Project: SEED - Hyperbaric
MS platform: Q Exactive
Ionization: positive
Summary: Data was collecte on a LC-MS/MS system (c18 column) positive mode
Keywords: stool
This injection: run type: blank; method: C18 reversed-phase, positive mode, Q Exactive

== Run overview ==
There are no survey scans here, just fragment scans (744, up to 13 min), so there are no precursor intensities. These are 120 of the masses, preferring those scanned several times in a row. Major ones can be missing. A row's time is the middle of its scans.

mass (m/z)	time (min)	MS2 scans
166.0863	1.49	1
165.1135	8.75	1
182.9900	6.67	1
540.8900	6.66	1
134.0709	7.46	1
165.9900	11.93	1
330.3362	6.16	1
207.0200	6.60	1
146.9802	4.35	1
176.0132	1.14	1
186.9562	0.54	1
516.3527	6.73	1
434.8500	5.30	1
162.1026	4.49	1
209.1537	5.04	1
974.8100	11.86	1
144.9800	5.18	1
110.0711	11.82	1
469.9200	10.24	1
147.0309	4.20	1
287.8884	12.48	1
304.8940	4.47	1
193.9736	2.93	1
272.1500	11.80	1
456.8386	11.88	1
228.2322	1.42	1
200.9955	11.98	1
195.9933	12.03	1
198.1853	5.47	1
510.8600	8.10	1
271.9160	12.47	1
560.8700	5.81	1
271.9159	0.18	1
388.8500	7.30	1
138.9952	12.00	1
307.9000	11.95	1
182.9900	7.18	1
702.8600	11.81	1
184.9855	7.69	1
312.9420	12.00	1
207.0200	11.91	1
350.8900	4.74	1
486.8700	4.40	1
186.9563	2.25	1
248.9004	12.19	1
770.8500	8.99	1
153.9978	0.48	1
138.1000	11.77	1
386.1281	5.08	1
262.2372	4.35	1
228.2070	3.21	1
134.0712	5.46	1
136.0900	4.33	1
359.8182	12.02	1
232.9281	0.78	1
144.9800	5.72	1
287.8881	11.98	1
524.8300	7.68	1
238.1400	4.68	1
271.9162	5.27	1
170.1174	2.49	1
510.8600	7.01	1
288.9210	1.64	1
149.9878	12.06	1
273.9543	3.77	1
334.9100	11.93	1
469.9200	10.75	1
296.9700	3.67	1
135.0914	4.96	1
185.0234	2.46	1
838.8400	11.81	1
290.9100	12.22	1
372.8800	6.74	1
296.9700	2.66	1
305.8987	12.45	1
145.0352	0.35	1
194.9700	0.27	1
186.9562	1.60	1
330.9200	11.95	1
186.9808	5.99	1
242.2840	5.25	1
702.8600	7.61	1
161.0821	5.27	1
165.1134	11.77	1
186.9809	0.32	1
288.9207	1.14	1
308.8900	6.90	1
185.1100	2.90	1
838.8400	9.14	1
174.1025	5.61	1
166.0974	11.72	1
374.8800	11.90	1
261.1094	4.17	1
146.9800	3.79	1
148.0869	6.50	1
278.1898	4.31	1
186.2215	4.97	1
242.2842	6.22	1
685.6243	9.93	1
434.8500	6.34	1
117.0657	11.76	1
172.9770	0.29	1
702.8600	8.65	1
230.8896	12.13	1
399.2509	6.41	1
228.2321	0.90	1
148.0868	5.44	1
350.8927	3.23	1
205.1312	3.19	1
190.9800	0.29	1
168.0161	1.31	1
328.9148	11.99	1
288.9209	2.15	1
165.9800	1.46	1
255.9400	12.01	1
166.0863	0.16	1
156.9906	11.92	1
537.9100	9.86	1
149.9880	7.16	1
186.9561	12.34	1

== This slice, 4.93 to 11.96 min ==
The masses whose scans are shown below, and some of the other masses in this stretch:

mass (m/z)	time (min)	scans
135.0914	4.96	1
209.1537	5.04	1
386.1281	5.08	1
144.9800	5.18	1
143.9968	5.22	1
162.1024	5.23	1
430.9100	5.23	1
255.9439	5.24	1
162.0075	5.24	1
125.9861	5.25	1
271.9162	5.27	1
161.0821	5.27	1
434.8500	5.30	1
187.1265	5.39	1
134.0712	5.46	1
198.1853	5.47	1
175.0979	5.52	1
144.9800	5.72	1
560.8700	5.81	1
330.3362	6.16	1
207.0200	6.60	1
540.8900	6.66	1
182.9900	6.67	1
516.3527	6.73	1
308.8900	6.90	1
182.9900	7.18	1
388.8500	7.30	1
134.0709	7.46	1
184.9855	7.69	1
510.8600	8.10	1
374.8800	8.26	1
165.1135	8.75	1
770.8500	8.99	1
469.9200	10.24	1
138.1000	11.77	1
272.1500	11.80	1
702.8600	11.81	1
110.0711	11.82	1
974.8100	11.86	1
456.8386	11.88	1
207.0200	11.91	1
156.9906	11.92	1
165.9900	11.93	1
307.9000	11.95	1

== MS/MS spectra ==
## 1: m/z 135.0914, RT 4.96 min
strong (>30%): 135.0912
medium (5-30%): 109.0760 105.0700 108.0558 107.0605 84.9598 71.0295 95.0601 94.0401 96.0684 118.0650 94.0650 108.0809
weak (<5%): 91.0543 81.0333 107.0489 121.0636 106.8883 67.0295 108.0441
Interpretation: The ion is C8H11N2+.

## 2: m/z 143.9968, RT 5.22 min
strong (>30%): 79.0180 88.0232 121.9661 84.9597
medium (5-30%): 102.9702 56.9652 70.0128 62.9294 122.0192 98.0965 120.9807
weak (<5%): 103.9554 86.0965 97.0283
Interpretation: Unassigned.

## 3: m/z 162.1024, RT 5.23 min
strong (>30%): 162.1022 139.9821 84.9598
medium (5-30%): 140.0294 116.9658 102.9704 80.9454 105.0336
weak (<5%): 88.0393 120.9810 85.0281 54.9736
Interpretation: Likely inorganic or metal-containing ion. A better scan would help confirm this.

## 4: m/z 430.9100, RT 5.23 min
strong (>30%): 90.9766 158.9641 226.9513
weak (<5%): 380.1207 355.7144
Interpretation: Likely salt cluster ion.

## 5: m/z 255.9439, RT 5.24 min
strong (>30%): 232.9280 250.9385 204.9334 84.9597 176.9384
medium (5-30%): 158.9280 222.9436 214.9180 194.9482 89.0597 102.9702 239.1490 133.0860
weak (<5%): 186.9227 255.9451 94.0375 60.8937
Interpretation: Likely inorganic or metal-containing ion.

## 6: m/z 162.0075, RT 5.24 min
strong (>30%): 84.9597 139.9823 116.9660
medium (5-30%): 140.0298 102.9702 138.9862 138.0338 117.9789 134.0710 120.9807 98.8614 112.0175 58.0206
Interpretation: Likely inorganic or metal-containing ion. A better scan would help confirm this.

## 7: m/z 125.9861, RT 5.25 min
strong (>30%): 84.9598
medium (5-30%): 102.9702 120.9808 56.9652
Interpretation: Reads as calcium adduct ion (CaC3H4NO2+).

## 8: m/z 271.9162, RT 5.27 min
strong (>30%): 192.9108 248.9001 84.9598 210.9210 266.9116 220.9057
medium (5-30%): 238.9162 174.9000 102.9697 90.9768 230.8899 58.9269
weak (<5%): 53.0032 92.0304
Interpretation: Likely inorganic or metal-containing ion.

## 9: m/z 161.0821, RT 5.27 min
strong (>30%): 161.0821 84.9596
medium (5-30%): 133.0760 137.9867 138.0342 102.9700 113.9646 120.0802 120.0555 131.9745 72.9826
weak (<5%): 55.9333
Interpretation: Likely formula C8H8N4 ([M+H]+, ion C8H9N4+).

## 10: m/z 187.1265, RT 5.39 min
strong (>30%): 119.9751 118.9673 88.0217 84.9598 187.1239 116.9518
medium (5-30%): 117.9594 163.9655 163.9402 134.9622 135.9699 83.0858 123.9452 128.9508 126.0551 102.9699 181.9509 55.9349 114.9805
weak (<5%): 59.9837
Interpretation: Ion formula probably C9H19N2S+. Much of the strong signal is not assigned to this ion.

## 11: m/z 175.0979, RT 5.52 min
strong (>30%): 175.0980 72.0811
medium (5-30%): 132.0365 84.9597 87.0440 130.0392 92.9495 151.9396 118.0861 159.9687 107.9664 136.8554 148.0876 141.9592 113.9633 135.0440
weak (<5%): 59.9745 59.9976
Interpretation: Ion formula probably C9H11N4+. This ion alone may not settle the call.

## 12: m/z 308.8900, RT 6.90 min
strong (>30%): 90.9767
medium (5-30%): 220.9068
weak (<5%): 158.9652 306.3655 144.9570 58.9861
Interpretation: Likely inorganic or metal-containing ion.

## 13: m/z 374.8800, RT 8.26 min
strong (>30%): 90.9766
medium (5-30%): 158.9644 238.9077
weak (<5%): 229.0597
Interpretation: Likely inorganic or metal-containing ion.

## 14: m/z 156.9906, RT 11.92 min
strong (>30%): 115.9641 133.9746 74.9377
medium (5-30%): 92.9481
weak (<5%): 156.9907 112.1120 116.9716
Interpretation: Likely inorganic or metal-containing ion.

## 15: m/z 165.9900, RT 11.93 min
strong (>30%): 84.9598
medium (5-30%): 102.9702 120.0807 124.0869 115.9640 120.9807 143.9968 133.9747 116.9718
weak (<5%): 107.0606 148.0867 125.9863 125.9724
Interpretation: Unknown.

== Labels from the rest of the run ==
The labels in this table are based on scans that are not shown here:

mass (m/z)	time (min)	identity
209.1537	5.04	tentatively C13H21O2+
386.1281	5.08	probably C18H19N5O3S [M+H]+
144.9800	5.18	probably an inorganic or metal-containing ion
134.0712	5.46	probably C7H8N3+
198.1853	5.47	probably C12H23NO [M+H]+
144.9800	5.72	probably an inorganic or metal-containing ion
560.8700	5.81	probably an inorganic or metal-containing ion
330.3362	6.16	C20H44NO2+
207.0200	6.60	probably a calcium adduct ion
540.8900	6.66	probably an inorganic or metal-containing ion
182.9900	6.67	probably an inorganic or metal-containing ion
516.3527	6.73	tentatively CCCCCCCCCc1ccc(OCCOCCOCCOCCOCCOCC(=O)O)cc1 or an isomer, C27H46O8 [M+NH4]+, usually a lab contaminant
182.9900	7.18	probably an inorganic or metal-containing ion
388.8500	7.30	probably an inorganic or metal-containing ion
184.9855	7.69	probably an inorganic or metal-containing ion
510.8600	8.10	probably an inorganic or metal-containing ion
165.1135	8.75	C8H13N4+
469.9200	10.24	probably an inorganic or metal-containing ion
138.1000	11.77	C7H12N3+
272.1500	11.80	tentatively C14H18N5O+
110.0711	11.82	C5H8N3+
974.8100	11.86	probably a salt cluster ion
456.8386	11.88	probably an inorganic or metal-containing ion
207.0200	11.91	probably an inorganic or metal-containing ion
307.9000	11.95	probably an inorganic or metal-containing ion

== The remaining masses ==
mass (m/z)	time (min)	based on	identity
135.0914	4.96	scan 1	probably C8H11N2+
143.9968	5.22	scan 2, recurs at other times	unknown (perhaps background, or a peak's tail)
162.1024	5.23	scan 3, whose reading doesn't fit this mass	unknown
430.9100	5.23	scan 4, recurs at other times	probably a salt cluster ion (perhaps background, or a peak's tail)
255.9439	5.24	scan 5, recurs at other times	probably an inorganic or metal-containing ion (perhaps background, or a peak's tail)
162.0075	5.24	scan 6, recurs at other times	probably an inorganic or metal-containing ion (perhaps background, or a peak's tail)
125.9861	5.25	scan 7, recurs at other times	probably a calcium adduct ion (perhaps background, or a peak's tail)
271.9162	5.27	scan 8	probably an inorganic or metal-containing ion
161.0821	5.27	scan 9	probably C8H8N4 [M+H]+
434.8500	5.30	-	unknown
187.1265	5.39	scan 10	tentatively C9H19N2S+ (the spectrum may be mixed)
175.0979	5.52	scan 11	tentatively C9H11N4+
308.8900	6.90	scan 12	probably an inorganic or metal-containing ion
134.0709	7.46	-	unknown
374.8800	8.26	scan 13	probably an inorganic or metal-containing ion
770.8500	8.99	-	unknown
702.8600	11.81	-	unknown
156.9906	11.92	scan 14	probably an inorganic or metal-containing ion
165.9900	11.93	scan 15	unknown